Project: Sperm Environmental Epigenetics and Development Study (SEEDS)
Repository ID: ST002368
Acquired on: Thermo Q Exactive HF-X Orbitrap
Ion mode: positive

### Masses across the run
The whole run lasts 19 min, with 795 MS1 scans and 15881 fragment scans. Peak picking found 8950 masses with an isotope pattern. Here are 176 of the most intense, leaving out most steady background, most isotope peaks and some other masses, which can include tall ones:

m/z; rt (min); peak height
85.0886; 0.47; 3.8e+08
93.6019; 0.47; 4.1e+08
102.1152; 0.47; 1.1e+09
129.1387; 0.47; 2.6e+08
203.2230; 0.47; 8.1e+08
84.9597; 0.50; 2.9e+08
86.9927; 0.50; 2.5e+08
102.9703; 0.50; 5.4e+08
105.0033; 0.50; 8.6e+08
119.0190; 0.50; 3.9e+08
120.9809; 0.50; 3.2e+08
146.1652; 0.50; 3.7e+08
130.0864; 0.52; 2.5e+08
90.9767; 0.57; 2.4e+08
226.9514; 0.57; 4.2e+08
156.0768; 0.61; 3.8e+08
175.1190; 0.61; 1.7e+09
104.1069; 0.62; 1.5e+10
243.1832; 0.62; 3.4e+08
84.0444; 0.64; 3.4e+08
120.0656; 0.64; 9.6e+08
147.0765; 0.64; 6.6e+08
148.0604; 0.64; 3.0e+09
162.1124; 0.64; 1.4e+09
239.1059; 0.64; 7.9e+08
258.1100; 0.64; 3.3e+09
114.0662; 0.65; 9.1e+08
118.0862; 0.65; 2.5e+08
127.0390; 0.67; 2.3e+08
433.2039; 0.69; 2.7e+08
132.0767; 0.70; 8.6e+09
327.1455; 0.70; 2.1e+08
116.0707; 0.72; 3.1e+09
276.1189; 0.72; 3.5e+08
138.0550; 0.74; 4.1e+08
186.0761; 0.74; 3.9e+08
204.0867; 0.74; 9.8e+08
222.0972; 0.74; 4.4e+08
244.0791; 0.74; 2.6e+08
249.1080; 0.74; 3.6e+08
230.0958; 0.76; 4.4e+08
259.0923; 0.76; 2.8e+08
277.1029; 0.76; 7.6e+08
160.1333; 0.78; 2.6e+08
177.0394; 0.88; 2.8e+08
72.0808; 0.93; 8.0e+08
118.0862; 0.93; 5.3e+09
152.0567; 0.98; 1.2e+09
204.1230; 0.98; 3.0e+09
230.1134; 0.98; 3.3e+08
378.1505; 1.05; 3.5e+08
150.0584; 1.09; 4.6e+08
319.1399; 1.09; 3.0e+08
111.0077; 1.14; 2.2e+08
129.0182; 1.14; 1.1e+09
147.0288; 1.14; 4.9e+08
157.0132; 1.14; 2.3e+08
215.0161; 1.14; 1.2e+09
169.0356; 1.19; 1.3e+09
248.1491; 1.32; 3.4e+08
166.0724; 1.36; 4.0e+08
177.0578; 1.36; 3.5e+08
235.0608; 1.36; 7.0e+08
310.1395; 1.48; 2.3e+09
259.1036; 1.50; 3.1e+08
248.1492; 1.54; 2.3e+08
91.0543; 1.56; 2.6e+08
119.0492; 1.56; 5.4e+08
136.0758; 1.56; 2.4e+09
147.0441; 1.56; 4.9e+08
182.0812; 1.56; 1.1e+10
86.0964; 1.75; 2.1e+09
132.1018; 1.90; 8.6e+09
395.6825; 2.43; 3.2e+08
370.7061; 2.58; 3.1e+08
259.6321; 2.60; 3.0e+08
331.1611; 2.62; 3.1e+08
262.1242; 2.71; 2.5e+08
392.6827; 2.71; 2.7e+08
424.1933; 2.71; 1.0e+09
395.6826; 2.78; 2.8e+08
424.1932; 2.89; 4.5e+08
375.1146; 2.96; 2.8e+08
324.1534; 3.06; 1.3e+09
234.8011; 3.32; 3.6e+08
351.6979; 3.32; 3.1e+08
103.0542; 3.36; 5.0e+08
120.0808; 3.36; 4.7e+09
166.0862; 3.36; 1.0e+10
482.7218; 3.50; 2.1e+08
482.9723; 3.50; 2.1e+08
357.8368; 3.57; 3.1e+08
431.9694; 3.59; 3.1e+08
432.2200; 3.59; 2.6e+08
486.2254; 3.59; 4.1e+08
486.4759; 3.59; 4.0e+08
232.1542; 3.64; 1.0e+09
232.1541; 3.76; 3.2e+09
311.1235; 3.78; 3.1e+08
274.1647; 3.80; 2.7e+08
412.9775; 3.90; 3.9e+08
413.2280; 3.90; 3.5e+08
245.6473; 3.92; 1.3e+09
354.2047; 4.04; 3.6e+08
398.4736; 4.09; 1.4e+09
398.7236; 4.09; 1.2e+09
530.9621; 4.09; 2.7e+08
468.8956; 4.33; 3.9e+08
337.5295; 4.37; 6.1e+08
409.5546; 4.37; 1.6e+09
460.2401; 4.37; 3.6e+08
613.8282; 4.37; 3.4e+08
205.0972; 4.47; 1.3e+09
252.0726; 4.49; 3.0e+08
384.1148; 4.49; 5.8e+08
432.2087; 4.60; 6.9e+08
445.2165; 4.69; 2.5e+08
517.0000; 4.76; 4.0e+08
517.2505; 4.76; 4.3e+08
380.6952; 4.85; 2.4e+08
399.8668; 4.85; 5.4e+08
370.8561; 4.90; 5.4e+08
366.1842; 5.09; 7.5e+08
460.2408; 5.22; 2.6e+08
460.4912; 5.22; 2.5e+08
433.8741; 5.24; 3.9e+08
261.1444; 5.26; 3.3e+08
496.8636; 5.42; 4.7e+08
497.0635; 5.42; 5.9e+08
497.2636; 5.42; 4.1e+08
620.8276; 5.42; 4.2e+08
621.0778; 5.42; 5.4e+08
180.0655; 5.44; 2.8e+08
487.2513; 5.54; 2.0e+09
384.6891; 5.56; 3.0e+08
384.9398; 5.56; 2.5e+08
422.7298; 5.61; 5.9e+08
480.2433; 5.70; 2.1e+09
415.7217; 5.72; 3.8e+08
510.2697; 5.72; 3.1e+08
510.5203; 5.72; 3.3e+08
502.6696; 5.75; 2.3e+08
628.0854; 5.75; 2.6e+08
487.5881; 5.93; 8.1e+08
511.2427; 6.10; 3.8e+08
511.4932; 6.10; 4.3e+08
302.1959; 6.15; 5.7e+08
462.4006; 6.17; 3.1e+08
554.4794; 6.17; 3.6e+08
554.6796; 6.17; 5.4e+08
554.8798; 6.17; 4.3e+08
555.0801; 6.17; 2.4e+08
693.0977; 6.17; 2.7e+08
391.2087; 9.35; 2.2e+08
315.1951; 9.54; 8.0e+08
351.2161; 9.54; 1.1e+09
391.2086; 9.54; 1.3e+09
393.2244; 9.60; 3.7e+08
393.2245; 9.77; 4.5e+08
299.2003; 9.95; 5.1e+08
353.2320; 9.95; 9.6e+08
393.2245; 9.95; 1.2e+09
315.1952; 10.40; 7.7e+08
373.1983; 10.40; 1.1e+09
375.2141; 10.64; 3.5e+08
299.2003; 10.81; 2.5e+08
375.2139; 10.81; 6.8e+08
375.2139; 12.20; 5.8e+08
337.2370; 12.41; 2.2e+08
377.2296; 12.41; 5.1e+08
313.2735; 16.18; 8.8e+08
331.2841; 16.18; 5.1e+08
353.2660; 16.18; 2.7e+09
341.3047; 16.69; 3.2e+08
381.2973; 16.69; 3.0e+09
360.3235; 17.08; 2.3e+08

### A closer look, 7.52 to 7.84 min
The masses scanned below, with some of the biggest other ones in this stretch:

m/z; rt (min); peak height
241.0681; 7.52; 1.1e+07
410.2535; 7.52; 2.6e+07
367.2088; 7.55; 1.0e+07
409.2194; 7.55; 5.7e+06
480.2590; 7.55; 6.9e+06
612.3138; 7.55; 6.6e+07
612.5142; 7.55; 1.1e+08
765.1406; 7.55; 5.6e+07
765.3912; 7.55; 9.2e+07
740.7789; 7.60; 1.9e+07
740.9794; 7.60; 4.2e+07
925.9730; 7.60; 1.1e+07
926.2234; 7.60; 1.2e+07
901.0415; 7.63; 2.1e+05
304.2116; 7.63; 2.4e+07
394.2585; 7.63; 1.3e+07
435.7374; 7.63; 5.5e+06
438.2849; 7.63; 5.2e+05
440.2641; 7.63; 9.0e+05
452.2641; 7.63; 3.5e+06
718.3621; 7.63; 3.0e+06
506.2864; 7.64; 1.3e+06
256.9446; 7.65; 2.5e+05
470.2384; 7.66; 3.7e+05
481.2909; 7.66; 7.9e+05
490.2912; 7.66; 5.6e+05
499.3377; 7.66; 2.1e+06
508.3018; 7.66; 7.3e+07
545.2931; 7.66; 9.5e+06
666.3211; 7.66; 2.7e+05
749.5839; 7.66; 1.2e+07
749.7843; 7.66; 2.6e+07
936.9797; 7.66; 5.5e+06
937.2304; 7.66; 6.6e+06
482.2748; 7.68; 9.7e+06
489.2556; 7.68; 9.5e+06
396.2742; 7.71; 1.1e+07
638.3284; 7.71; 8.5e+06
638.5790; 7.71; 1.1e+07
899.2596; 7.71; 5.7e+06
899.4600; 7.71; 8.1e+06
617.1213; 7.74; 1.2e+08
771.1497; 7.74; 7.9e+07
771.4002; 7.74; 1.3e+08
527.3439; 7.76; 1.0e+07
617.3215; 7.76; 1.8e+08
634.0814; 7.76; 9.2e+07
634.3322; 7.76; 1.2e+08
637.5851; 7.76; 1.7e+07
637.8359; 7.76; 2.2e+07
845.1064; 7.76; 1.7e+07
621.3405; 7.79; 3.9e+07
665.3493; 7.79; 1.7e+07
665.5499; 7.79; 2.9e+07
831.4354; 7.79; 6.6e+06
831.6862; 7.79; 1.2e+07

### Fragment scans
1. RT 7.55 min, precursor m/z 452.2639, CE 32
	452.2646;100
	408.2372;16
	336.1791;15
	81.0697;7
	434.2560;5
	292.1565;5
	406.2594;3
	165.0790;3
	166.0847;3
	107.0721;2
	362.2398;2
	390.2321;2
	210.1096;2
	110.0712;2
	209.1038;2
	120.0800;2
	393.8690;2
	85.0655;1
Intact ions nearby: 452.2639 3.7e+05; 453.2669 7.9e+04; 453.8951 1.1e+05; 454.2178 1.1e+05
Ion formula probably C24H38NO7+.
Annotated peaks:
  452.2646 C24H38NO7+ (precursor)
  408.2372 C22H34NO6+
  406.2594 C23H36NO5+
  209.1038 C11H15NO3+•
  165.0790 C9H11NO2+•
  120.0800 C8H10N+
  107.0721 C7H9N+•
  85.0655 C5H9O+
  81.0697 C6H9+

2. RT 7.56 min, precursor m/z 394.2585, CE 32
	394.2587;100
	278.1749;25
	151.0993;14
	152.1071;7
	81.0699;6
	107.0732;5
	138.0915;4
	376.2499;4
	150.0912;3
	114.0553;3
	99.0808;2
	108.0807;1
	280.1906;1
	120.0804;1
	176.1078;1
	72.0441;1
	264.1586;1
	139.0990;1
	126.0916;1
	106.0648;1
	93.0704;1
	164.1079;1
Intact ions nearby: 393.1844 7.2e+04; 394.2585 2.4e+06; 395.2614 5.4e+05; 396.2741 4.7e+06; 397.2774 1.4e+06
Composition C22H36NO5+; not identified further.
Annotated peaks:
  394.2587 C22H36NO5+ (precursor)
  376.2499 C22H34NO4+
  280.1906 C16H26NO3+
  278.1749 C16H24NO3+
  176.1078 C11H14NO+
  152.1071 C9H14NO+
  151.0993 C9H13NO+•
  150.0912 C9H12NO+
  138.0915 C8H12NO+
  120.0804 C8H10N+
  114.0553 C5H8NO2+
  108.0807 C7H10N+
  107.0732 C7H9N+•
  99.0808 C6H11O+
  81.0699 C6H9+
  72.0441 C3H6NO+

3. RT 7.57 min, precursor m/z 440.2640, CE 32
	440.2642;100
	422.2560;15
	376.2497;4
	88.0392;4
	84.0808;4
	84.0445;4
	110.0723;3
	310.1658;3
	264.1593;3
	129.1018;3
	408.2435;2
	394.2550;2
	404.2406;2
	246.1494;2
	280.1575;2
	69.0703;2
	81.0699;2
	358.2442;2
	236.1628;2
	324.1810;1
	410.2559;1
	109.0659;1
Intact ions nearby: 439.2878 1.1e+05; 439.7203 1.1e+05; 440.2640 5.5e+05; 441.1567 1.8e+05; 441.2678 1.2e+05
Ion formula probably C23H38NO7+.
Annotated peaks:
  440.2642 C23H38NO7+ (precursor)
  376.2497 C22H34NO4+
  324.1810 C17H26NO5+
  310.1658 C16H24NO5+
  264.1593 C15H22NO3+
  246.1494 C15H20NO2+
  88.0392 C3H6NO2+
  84.0808 C5H10N+
  84.0445 C4H6NO+
  81.0699 C6H9+
  69.0703 C5H9+

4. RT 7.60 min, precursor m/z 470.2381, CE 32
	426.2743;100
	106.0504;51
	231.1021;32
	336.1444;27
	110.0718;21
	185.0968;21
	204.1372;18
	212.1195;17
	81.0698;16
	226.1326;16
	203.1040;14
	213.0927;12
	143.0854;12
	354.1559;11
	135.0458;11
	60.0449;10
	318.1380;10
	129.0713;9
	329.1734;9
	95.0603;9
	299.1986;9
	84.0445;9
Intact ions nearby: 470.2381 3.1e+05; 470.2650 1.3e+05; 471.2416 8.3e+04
Ion formula probably C23H36NO9+.
Annotated peaks:
  354.1559 C17H24NO7+
  336.1444 C17H22NO6+
  231.1021 C14H15O3+
  212.1195 C15H16O+•
  185.0968 C13H13O+
  143.0854 C11H11+
  106.0504 C3H8NO3+
  84.0445 C4H6NO+
  81.0698 C6H9+
  60.0449 C2H6NO+

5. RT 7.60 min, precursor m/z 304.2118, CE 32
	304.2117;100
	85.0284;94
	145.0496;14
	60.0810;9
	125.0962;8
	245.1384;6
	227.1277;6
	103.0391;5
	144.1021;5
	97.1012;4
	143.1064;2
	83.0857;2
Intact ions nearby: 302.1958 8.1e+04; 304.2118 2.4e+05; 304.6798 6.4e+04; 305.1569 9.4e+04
acylcarnitine; CAR 8:0;O; C15H29NO5; [M+H]+.
Annotated peaks:
  304.2117 C15H30NO5+ (precursor)
  245.1384 C12H21O5+
  227.1277 C12H19O4+
  145.0496 C6H9O4+
  144.1021 C7H14NO2+
  125.0962 C8H13O+
  103.0391 C4H7O3+
  85.0284 C4H5O2+
  60.0810 C3H10N+

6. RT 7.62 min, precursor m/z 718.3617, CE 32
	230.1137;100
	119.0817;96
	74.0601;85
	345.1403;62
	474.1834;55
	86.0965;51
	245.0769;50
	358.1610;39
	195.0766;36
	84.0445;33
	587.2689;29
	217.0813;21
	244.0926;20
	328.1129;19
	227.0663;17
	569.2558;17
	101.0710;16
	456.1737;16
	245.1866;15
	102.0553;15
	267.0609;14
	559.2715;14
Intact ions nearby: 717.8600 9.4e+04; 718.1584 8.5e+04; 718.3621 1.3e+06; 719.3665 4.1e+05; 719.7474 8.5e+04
Likely formula C30H51N7O13 ([M+H]+, ion C30H52N7O13+). Likely class: Carboxylic acids and derivatives.
Annotated peaks:
  569.2558 C24H37N6O10+
  559.2715 C23H39N6O10+
  474.1834 C18H28N5O10+
  456.1737 C18H26N5O9+
  358.1610 C15H24N3O7+
  328.1129 C25H14N+
  267.0609 C11H11N2O6+
  245.1866 C12H25N2O3+
  245.0769 C9H13N2O6+
  244.0926 C9H14N3O5+
  230.1137 C9H16N3O4+
  227.0663 C9H11N2O5+
  217.0813 C8H13N2O5+
  195.0766 C9H11N2O3+
  119.0817 C4H11N2O2+
  102.0553 C4H8NO2+
  101.0710 C4H9N2O+
  86.0965 C5H12N+
  84.0445 C4H6NO+
  74.0601 C3H8NO+

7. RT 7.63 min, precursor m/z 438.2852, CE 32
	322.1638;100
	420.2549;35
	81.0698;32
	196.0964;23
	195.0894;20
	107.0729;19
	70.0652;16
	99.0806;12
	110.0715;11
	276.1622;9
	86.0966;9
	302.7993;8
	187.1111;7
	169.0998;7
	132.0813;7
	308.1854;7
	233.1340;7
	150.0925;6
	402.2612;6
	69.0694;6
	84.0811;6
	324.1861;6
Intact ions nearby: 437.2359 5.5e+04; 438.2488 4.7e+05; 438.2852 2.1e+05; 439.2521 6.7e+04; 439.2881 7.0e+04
Ion formula probably C24H40NO6+. This scan alone may not settle the call. The spectrum may be mixed.

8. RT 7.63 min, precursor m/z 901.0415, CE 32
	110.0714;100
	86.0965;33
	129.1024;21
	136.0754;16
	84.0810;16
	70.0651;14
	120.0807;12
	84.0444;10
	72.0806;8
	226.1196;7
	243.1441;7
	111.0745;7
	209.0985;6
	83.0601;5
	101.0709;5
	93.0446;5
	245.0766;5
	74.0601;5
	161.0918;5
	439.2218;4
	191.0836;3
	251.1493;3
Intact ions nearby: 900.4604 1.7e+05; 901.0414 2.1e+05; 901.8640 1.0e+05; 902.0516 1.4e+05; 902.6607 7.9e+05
Low-mass fragments fit 136.0754 C8H10NO+, 129.1024 C6H13N2O+, 120.0807 C8H10N+, 110.0714 C5H8N3+, 101.0709 C4H9N2O+, 93.0446 C5H5N2+, 86.0965 C5H12N+, 84.0810 C5H10N+, 84.0444 C4H6NO+, 83.0601 C4H7N2+, 72.0806 C4H10N+, 70.0651 C4H8N+. The spectrum may be mixed.

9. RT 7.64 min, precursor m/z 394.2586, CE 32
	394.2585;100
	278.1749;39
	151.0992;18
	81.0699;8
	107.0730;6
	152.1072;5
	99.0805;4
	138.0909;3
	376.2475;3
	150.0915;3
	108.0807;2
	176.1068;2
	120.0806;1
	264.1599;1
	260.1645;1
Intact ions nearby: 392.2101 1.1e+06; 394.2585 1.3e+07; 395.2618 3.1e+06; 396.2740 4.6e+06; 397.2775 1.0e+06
Composition C22H36NO5+; not identified further.
Annotated peaks:
  394.2585 C22H36NO5+ (precursor)
  376.2475 C22H34NO4+
  278.1749 C16H24NO3+
  152.1072 C9H14NO+
  151.0992 C9H13NO+•
  150.0915 C9H12NO+
  138.0909 C8H12NO+
  108.0807 C7H10N+
  107.0730 C7H9N+•
  99.0805 C6H11O+
  81.0699 C6H9+

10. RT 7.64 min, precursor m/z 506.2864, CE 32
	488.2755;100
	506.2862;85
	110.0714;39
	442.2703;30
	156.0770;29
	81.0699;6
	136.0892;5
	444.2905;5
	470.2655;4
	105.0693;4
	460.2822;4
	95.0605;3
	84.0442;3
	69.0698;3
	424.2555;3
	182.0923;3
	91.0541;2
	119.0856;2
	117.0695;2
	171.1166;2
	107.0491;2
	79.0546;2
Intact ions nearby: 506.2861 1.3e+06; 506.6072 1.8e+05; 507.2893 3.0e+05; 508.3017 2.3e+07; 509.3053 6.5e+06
Likely formula C26H39N3O7 ([M+H]+, ion C26H40N3O7+).
Annotated peaks:
  506.2862 C26H40N3O7+ (precursor)
  488.2755 C26H38N3O6+
  442.2703 C25H36N3O4+
  156.0770 C6H10N3O2+
  110.0714 C5H8N3+
  81.0699 C6H9+

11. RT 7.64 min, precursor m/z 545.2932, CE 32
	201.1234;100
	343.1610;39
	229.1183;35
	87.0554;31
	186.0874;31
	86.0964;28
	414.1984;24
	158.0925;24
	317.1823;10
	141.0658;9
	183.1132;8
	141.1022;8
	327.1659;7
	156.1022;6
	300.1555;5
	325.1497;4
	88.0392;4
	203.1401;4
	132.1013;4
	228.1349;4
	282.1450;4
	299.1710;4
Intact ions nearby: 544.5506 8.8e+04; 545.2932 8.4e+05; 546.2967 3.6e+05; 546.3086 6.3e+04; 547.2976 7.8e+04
Likely formula C23H40N6O9 ([M+H]+, ion C23H41N6O9+).
Annotated peaks:
  414.1984 C17H28N5O7+
  343.1610 C14H23N4O6+
  317.1823 C13H25N4O5+
  300.1555 C13H22N3O5+
  229.1183 C10H17N2O4+
  203.1401 C9H19N2O3+
  201.1234 C9H17N2O3+
  186.0874 C7H12N3O3+
  183.1132 C9H15N2O2+
  158.0925 C6H12N3O2+
  156.1022 C8H14NO2+
  141.1022 C7H13N2O+
  141.0658 C6H9N2O2+
  88.0392 C3H6NO2+
  87.0554 C3H7N2O+
  86.0964 C5H12N+

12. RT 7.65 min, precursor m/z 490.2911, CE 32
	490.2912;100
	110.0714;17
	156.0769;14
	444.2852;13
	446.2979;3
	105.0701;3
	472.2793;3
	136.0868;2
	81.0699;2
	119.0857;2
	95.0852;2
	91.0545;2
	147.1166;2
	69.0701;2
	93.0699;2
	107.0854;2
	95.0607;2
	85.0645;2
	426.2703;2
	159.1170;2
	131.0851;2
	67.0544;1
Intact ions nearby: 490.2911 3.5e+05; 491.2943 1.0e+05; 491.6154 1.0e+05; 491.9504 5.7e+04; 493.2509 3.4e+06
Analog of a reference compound (CC12CCC(O)CC1CCC1C2C(O)CC2(C)C1CCC2(O)C(CO)NC(Cc1cnc[nH]1)C(=O)O); mass difference -16.0313, -CH4. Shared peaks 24, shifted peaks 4. So [M+H]+ of C26H39N3O6. The scaffold is a hypothesis.
Annotated peaks:
  490.2912 C26H40N3O6+ (precursor)
  444.2852 C25H38N3O4+
  159.1170 C12H15+
  156.0769 C6H10N3O2+
  147.1166 C11H15+
  131.0851 C10H11+
  119.0857 C9H11+
  110.0714 C5H8N3+
  107.0854 C8H11+
  105.0701 C8H9+
  95.0852 C7H11+
  95.0607 C5H7N2+
  93.0699 C7H9+
  91.0545 C7H7+
  81.0699 C6H9+

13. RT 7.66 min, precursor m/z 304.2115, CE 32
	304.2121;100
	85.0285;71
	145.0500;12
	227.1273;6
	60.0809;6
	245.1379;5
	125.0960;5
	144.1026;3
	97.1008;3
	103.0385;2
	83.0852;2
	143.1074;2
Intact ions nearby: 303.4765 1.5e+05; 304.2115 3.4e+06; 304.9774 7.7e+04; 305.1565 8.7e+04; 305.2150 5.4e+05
CAR 8:0;O, C15H29NO5, [M+H]+; acylcarnitine by its class-specific fragments. Only the carbons, unsaturation and extra oxygens of the chain are known.
Annotated peaks:
  304.2121 C15H30NO5+ (precursor)
  245.1379 C12H21O5+
  227.1273 C12H19O4+
  145.0500 C6H9O4+
  144.1026 C7H14NO2+
  125.0960 C8H13O+
  97.1008 C7H13+
  85.0285 C4H5O2+
  60.0809 C3H10N+

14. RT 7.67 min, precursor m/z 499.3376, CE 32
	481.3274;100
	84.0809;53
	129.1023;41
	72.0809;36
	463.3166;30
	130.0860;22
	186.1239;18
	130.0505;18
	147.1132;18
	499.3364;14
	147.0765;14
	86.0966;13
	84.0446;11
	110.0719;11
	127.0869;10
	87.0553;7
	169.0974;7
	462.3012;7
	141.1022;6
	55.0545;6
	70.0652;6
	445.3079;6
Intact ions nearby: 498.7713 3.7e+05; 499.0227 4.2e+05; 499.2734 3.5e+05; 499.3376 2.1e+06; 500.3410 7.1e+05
Likely formula C26H46N2O7 ([M+H]+, ion C26H47N2O7+).
Annotated peaks:
  499.3364 C26H47N2O7+ (precursor)
  481.3274 C26H45N2O6+
  463.3166 C26H43N2O5+
  445.3079 C26H41N2O4+
  169.0974 C8H13N2O2+
  147.1132 C6H15N2O2+
  147.0765 C5H11N2O3+
  141.1022 C7H13N2O+
  130.0860 C6H12NO2+
  130.0505 C5H8NO3+
  129.1023 C6H13N2O+
  127.0869 C6H11N2O+
  87.0553 C3H7N2O+
  86.0966 C5H12N+
  84.0809 C5H10N+
  84.0446 C4H6NO+
  72.0809 C4H10N+
  70.0652 C4H8N+
  55.0545 C4H7+

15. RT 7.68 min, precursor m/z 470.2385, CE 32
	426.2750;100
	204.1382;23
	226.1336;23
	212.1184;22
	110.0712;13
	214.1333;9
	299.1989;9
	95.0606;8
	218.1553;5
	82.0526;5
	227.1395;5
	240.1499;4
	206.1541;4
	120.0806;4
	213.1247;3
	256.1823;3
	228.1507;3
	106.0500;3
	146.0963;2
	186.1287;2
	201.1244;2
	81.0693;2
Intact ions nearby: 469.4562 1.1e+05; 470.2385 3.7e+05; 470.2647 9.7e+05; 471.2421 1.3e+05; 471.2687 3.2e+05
Low-mass fragments fit 110.0712 C5H8N3+, 95.0606 C5H7N2+. The spectrum may be mixed.

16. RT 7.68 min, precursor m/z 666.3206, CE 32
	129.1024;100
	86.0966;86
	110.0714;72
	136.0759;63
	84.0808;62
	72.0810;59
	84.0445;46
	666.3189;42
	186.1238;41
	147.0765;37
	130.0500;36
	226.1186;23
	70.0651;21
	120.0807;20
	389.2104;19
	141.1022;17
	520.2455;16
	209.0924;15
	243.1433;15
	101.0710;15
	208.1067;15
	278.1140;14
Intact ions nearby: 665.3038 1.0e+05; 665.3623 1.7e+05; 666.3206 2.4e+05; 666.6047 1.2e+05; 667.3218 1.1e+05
Low-mass fragments fit 147.0765 C5H11N2O3+, 141.1022 C7H13N2O+, 136.0759 C8H10NO+, 130.0500 C5H8NO3+, 129.1024 C6H13N2O+, 120.0807 C8H10N+, 110.0714 C5H8N3+, 101.0710 C4H9N2O+, 86.0966 C5H12N+, 84.0808 C5H10N+, 84.0445 C4H6NO+, 72.0810 C4H10N+, 70.0651 C4H8N+. The spectrum may be mixed.

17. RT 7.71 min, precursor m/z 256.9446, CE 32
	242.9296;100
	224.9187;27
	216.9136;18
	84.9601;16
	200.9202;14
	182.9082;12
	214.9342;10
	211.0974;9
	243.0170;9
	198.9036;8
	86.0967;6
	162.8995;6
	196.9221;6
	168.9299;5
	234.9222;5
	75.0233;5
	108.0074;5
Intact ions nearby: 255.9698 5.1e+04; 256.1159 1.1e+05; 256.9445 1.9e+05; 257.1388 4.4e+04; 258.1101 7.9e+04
Likely inorganic or metal-containing ion.

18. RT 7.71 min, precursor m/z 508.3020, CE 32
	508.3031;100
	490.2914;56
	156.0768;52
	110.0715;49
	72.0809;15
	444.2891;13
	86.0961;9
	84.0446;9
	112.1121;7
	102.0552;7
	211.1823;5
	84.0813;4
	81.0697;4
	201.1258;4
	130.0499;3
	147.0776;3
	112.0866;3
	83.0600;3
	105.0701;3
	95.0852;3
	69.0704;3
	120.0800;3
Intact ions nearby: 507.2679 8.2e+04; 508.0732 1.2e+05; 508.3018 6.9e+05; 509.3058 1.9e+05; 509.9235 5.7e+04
Ion formula probably C26H42N3O7+.
Annotated peaks:
  508.3031 C26H42N3O7+ (precursor)
  490.2914 C26H40N3O6+
  156.0768 C6H10N3O2+
  130.0499 C5H8NO3+
  120.0800 C8H10N+
  112.1121 C7H14N+
  112.0866 C5H10N3+
  110.0715 C5H8N3+
  105.0701 C8H9+
  102.0552 C4H8NO2+
  95.0852 C7H11+
  86.0961 C5H12N+
  84.0813 C5H10N+
  84.0446 C4H6NO+
  83.0600 C4H7N2+
  81.0697 C6H9+
  72.0809 C4H10N+
  69.0704 C5H9+

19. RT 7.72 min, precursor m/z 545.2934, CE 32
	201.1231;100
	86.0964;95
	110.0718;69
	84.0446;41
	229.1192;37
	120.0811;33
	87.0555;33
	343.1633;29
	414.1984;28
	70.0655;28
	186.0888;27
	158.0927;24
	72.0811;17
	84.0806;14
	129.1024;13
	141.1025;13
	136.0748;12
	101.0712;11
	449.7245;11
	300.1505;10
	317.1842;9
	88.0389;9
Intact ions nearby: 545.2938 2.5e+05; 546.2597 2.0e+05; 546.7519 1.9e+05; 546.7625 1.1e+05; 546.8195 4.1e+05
Likely formula C23H40N6O9 ([M+H]+, ion C23H41N6O9+). This scan alone may not settle the call.
Annotated peaks:
  414.1984 C17H28N5O7+
  343.1633 C16H25NO7+•
  300.1505 C8H22N5O7+
  201.1231 C9H17N2O3+
  158.0927 C6H12N3O2+
  141.1025 C7H13N2O+
  129.1024 C6H13N2O+
  120.0811 C8H10N+
  110.0718 C5H8N3+
  101.0712 C4H9N2O+
  88.0389 C3H6NO2+
  87.0555 C3H7N2O+
  86.0964 C5H12N+
  84.0806 C5H10N+
  84.0446 C4H6NO+
  72.0811 C4H10N+
  70.0655 C4H8N+

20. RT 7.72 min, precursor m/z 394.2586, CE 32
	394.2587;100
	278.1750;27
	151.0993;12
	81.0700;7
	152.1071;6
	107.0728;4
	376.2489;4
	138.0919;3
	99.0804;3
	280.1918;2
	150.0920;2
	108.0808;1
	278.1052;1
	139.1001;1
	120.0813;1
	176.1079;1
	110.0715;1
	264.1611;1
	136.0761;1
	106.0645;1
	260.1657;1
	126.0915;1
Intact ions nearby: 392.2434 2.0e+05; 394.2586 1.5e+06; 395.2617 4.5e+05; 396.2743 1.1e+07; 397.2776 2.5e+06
Composition C22H36NO5+; not identified further.
Annotated peaks:
  394.2587 C22H36NO5+ (precursor)
  376.2489 C22H34NO4+
  280.1918 C16H26NO3+
  278.1750 C16H24NO3+
  152.1071 C9H14NO+
  151.0993 C9H13NO+•
  150.0920 C9H12NO+
  138.0919 C8H12NO+
  108.0808 C7H10N+
  107.0728 C7H9N+•
  99.0804 C6H11O+
  81.0700 C6H9+

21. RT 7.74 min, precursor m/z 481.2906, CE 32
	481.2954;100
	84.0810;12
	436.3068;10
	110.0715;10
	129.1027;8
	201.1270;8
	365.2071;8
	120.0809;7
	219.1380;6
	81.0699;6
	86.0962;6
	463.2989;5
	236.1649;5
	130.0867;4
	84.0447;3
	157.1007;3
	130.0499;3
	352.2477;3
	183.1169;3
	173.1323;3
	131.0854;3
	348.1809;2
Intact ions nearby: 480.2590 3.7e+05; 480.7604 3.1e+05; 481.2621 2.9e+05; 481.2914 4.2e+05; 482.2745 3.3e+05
Low-mass fragments fit 173.1323 C13H17+, 157.1007 C12H13+, 131.0854 C10H11+, 130.0867 C6H12NO2+, 130.0499 C5H8NO3+, 129.1027 C6H13N2O+, 120.0809 C8H10N+, 110.0715 C5H8N3+, 86.0962 C5H12N+, 84.0810 C5H10N+, 84.0447 C4H6NO+, 81.0699 C6H9+. The spectrum may be mixed.

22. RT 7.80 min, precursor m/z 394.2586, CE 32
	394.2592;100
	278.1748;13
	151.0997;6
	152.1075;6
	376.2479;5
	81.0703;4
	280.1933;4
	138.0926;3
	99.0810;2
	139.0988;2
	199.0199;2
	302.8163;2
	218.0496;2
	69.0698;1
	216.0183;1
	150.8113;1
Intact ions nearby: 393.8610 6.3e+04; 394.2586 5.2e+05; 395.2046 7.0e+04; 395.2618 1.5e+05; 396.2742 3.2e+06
Composition C22H36NO5+; not identified further.
Annotated peaks:
  394.2592 C22H36NO5+ (precursor)
  376.2479 C22H34NO4+
  278.1748 C16H24NO3+
  152.1075 C9H14NO+
  151.0997 C9H13NO+•
  99.0810 C6H11O+
  81.0703 C6H9+
  69.0698 C5H9+

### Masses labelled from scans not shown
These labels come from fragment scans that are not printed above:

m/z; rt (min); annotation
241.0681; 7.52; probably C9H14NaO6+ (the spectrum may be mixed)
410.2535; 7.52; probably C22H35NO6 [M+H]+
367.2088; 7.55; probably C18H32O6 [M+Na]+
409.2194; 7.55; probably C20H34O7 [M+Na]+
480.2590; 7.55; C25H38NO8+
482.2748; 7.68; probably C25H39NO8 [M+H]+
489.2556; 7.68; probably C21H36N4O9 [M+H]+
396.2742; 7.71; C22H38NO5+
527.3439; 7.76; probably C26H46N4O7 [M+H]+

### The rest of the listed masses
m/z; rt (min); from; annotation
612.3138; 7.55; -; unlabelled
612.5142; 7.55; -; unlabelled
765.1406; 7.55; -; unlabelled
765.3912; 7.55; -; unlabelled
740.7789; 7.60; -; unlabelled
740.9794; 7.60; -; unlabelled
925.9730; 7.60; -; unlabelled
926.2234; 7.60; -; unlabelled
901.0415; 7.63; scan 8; unlabelled
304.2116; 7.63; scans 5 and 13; CAR 8:0;O, C15H29NO5 [M+H]+
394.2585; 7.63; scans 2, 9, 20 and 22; C22H36NO5+
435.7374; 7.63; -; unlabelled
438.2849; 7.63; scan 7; tentatively C24H40NO6+ (the spectrum may be mixed)
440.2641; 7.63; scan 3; tentatively C23H38NO7+
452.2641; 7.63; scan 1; tentatively C24H38NO7+
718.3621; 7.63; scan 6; probably C30H51N7O13 [M+H]+
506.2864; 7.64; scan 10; probably C26H39N3O7 [M+H]+
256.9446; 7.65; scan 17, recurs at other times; probably an inorganic or metal-containing ion (perhaps background, or a peak's tail)
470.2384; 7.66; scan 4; tentatively C23H36NO9+
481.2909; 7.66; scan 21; unlabelled
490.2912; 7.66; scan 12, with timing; C26H40N3O6+, probably an in-source fragment of the molecule that gives 508.3018 (tentatively C26H42N3O7+)
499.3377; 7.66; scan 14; probably C26H46N2O7 [M+H]+
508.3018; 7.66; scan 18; tentatively C26H42N3O7+
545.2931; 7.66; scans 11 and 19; probably C23H40N6O9 [M+H]+
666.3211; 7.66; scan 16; unlabelled
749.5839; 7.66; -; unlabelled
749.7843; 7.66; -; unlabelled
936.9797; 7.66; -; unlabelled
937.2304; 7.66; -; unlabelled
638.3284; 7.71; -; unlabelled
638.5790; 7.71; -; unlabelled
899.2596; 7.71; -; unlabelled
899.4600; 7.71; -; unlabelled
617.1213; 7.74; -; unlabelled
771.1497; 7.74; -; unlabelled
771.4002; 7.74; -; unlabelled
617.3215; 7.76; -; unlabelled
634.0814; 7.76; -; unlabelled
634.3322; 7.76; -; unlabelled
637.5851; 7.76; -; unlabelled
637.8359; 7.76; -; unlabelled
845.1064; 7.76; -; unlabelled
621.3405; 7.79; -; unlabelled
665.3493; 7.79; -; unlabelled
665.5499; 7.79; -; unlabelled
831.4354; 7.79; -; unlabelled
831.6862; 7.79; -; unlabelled